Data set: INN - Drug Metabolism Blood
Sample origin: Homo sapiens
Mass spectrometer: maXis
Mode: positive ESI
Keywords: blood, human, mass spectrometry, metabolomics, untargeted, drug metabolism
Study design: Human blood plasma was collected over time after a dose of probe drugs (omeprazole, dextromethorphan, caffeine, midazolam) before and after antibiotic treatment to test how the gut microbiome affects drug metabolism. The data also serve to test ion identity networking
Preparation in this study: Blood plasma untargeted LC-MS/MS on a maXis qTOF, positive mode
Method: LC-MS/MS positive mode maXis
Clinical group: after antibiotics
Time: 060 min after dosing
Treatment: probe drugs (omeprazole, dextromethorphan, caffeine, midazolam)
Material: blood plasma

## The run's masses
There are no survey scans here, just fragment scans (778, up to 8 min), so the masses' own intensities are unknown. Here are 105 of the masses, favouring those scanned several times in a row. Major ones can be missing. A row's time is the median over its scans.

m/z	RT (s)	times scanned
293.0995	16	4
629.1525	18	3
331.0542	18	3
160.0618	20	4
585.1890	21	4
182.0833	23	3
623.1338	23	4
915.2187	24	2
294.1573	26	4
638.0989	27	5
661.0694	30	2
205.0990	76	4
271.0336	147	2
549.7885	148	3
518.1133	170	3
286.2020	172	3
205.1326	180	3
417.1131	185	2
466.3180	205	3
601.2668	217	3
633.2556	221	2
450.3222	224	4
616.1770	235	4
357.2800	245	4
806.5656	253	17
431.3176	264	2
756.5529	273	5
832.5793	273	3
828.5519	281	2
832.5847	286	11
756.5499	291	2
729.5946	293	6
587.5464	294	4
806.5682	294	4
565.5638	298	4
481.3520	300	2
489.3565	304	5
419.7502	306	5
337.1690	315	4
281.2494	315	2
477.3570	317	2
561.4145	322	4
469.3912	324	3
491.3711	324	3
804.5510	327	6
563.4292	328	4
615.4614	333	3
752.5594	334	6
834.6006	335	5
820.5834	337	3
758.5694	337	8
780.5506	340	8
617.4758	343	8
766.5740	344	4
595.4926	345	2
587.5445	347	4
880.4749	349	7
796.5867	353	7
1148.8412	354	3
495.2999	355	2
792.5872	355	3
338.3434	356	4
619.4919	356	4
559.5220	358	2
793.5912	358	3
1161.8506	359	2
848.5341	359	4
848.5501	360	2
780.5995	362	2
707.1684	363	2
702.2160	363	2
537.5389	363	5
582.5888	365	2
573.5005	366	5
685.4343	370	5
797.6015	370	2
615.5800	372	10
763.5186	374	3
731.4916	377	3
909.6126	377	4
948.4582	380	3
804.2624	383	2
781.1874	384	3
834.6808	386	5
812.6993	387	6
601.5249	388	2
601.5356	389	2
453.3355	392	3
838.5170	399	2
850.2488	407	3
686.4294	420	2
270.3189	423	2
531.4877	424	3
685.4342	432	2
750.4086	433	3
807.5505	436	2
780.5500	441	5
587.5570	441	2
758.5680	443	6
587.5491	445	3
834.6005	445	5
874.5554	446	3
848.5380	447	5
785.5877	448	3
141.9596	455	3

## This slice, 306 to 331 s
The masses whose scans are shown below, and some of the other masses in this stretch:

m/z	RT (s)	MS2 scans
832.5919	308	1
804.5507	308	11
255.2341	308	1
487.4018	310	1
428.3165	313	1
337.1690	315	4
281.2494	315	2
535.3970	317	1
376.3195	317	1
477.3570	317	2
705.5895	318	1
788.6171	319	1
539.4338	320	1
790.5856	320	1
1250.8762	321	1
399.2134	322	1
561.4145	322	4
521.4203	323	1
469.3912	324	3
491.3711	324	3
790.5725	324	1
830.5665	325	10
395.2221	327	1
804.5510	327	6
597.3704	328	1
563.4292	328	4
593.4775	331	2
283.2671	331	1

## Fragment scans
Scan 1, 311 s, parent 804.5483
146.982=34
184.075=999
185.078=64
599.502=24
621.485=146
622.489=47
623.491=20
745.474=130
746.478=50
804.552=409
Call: Lipid PC 38:7 (C46H78NO8P, [M+H]+); chains and positions are not fixed.
Peaks:
  804.552 C46H79NO8P+ (precursor)
  745.474 C43H70O8P+ loss of C3H9N

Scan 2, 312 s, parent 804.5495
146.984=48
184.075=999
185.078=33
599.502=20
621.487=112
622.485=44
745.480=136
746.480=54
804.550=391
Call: Composition C44H80NNaO8P+; not identified further. Class: Glycerophospholipids.
Peaks:
  804.550 C44H80NNaO8P+ (precursor)
  746.480 C40H70NNaO8P+ loss of C4H10
  745.480 C41H71NaO8P+ loss of C3H9N
  146.984 C4H4O4P+

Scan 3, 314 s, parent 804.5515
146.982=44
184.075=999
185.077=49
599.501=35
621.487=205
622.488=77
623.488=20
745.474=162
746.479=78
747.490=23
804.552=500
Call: Composition C44H80NNaO8P+; not identified further. Class: Glycerophospholipids.
Peaks:
  804.552 C44H80NNaO8P+ (precursor)
  745.474 C41H71NaO8P+ loss of C3H9N

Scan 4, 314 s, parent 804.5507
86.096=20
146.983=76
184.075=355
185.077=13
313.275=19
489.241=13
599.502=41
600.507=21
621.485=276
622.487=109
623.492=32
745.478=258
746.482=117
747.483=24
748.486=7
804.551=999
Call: Composition C44H80NNaO8P+; not identified further. Class: Glycerophospholipids.
Peaks:
  804.551 C44H80NNaO8P+ (precursor)
  745.478 C41H71NaO8P+ loss of C3H9N
  313.275 C19H37O3+
  86.096 C5H12N+

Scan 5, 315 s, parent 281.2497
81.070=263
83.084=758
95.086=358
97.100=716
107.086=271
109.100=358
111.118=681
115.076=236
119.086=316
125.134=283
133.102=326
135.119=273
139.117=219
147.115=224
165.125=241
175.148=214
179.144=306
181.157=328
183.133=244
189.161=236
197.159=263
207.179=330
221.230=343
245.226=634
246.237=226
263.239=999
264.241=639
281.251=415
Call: Tentatively the lipid FA 18:2 (C18H32O2, [M+H]+).
Peaks:
  263.239 C18H31O+ loss of H2O
  245.226 C18H29+ loss of 2 H2O
  181.157 C12H21O+ loss of C6H12O
  179.144 C12H19O+ loss of C6H14O
  147.115 C11H15+
  133.102 C10H13+
  125.134 C9H17+ loss of C9H16O2
  119.086 C9H11+
  115.076 C6H11O2+ loss of C12H22
  111.118 C8H15+ loss of C10H18O2
  109.100 C8H13+ loss of C10H20O2
  107.086 C8H11+ loss of C10H22O2
  97.100 C7H13+ loss of C11H20O2
  95.086 C7H11+ loss of C11H22O2
  83.084 C6H11+ loss of C12H22O2
  81.070 C6H9+

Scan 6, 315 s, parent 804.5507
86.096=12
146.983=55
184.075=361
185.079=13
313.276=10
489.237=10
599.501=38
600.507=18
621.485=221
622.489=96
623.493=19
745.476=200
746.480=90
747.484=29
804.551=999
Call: Composition C44H80NNaO8P+; not identified further. Class: Glycerophospholipids.
Peaks:
  804.551 C44H80NNaO8P+ (precursor)
  745.476 C41H71NaO8P+ loss of C3H9N

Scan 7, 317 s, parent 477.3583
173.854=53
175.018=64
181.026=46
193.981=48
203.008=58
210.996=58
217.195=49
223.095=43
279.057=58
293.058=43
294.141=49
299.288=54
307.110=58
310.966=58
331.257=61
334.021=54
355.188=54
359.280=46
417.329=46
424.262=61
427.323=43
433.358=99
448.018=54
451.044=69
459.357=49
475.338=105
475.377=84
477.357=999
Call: Ion formula probably C29H49O5+. This scan alone may not settle the call.

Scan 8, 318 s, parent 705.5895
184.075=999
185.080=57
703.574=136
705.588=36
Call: sphingomyelin; SM 34:0;O2; C39H81N2O6P; [M+H]+.

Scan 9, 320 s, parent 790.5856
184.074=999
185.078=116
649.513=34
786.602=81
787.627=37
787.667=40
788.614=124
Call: Likely formula C46H80NO7P ([M+H]+, ion C46H81NO7P+).

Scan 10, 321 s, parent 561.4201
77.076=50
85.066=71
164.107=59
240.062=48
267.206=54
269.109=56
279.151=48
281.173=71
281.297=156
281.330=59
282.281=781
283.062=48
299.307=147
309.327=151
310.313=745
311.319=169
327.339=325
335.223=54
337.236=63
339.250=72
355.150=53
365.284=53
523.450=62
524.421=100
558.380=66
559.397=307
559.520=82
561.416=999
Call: Ion formula probably C32H58NaO6+. This scan alone may not settle the call. Some main peaks are unassigned, so the spectrum may be mixed.

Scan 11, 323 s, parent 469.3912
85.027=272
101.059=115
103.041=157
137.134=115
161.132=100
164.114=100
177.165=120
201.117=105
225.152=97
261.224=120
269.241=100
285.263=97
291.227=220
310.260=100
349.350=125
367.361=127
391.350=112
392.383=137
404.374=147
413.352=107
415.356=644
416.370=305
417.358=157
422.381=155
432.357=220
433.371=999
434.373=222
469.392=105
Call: Ion formula probably C28H53O5+. This scan alone may not settle the call.
Peaks:
  469.392 C28H53O5+ (precursor)
  433.371 C28H49O3+ loss of 2 H2O
  415.356 C28H47O2+ loss of 3 H2O
  367.361 C24H47O2+ loss of C4H6O3
  349.350 C24H45O+ loss of C4H8O4
  177.165 C13H21+
  161.132 C12H17+
  137.134 C10H17+
  101.059 C5H9O2+
  85.027 C4H5O2+

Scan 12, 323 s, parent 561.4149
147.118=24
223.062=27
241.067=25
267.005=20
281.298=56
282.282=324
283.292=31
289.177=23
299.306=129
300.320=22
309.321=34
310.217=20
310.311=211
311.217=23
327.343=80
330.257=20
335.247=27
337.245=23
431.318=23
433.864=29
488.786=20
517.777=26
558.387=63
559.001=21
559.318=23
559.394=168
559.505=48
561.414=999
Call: Ion formula probably C32H58NaO6+. This scan alone may not settle the call.

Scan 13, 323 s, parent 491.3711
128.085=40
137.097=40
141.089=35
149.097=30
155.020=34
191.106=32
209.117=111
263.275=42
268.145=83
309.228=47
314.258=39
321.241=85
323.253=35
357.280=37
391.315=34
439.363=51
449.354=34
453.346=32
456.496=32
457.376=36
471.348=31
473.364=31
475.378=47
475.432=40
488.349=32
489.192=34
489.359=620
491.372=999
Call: Ion formula probably C30H51O5+. This scan alone may not settle the call.

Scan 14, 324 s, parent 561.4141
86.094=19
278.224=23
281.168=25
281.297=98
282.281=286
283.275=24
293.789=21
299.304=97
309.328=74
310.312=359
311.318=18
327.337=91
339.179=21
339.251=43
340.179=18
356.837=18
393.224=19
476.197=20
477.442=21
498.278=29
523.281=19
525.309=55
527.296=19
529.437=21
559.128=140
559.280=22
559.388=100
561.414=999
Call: Ion formula probably C32H58NaO6+. This scan alone may not settle the call.

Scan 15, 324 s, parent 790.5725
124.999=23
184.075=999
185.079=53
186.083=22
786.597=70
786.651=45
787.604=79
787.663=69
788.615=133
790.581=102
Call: Lipid: PC O-38:7 (C46H80NO7P, [M+H]+).

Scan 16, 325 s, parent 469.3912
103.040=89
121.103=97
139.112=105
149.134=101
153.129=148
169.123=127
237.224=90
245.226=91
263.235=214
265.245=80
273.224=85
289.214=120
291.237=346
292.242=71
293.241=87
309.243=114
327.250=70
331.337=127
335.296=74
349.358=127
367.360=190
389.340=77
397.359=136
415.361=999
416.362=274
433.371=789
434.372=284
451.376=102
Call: Ion formula probably C28H53O5+.
Peaks:
  451.376 C28H51O4+ loss of H2O
  433.371 C28H49O3+ loss of 2 H2O
  415.361 C28H47O2+ loss of 3 H2O
  389.340 C26H45O2+
  367.360 C24H47O2+ loss of C4H6O3
  335.296 C22H39O2+ loss of C6H14O3
  331.337 C24H43+ loss of C4H10O5
  327.250 C19H35O4+ loss of C9H18O
  309.243 C19H33O3+ loss of C9H20O2
  263.235 C18H31O+
  245.226 C18H29+
  237.224 C16H29O+
  169.123 C10H17O2+
  149.134 C11H17+
  139.112 C9H15O+
  121.103 C9H13+
  103.040 C4H7O3+

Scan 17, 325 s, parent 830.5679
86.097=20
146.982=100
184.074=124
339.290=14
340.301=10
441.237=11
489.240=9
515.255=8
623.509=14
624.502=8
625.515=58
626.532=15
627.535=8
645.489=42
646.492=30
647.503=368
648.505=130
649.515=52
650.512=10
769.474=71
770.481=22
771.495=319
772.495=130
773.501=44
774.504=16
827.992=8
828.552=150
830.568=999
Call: Probably PC 38:5, C46H82NO8P, as [M+Na]+. This scan alone may not settle the call.
Peaks:
  830.568 C46H82NNaO8P+ (precursor)
  772.495 C42H72NNaO8P+ loss of C4H10
  771.495 C43H73NaO8P+ loss of C3H9N
  146.982 C2H5NaO4P+
  86.097 C5H12N+

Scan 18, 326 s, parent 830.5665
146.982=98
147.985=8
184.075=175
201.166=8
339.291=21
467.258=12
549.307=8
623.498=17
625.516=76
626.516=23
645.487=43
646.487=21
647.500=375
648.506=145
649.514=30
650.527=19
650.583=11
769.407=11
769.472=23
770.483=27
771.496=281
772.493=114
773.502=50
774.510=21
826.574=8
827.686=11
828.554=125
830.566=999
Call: Lipid PC 38:5 (C46H82NO8P, [M+Na]+); chains and positions are not fixed.
Peaks:
  830.566 C46H82NNaO8P+ (precursor)
  774.510 C42H74NNaO8P+ loss of C4H8
  772.493 C42H72NNaO8P+ loss of C4H10
  771.496 C43H73NaO8P+ loss of C3H9N

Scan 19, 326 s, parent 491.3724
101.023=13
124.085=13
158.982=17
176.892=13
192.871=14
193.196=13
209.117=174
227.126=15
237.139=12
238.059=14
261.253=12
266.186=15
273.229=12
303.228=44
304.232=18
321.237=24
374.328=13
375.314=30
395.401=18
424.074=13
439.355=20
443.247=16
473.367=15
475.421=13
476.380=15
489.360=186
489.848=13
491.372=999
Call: Ion formula probably C28H52NaO5+. Another ion of the same compound would help confirm this.
Peaks:
  491.372 C28H52NaO5+ (precursor)
  375.314 C21H43O5+ loss of C7H9Na
  321.237 C18H34NaO3+ loss of C10H18O2
  303.228 C18H32NaO2+ loss of C10H20O3
  209.117 C12H17O3+
  193.196 C14H25+
  101.023 C4H5O3+

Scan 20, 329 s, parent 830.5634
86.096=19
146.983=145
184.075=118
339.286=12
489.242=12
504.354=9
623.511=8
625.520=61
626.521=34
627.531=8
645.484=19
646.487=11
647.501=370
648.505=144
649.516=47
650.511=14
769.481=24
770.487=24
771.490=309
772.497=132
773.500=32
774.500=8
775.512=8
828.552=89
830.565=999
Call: Lipid PC 38:5 (C46H82NO8P, [M+Na]+); chains and positions are not fixed.
Peaks:
  830.565 C46H82NNaO8P+ (precursor)
  772.497 C42H72NNaO8P+ loss of C4H10
  771.490 C43H73NaO8P+ loss of C3H9N
  86.096 C5H12N+

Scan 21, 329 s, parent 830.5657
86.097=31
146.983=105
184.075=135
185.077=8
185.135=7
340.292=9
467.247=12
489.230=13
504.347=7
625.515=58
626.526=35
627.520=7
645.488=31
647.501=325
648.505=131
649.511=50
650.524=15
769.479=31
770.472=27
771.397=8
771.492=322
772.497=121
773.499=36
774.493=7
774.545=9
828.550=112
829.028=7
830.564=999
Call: Lipid PC 38:5 (C46H82NO8P, [M+Na]+); chains and positions are not fixed.
Peaks:
  830.564 C46H82NNaO8P+ (precursor)
  771.492 C43H73NaO8P+ loss of C3H9N
  86.097 C5H12N+

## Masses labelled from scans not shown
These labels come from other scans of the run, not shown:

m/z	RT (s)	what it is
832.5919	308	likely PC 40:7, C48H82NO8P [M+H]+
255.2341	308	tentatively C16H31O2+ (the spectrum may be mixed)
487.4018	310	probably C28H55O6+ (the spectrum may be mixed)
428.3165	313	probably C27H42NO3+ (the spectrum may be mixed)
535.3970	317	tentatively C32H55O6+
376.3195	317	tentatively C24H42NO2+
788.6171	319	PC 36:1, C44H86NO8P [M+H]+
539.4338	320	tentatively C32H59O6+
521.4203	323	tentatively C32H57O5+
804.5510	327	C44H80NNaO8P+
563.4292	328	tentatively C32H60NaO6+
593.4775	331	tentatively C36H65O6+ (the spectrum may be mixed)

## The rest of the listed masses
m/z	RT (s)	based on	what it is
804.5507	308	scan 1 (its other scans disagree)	PC 38:7, C46H78NO8P [M+H]+
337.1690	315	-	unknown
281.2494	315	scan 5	tentatively FA 18:2, C18H32O2 [M+H]+
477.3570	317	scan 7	tentatively C29H49O5+
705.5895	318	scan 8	SM 34:0;O2, C39H81N2O6P [M+H]+
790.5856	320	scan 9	probably C46H80NO7P [M+H]+
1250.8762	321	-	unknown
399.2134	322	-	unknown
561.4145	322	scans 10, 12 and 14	tentatively C32H58NaO6+ (the spectrum may be mixed)
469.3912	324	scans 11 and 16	tentatively C28H53O5+
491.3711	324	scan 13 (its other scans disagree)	tentatively C30H51O5+
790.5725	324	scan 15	PC O-38:7, C46H80NO7P [M+H]+
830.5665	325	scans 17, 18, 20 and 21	likely PC 38:5, C46H82NO8P [M+Na]+
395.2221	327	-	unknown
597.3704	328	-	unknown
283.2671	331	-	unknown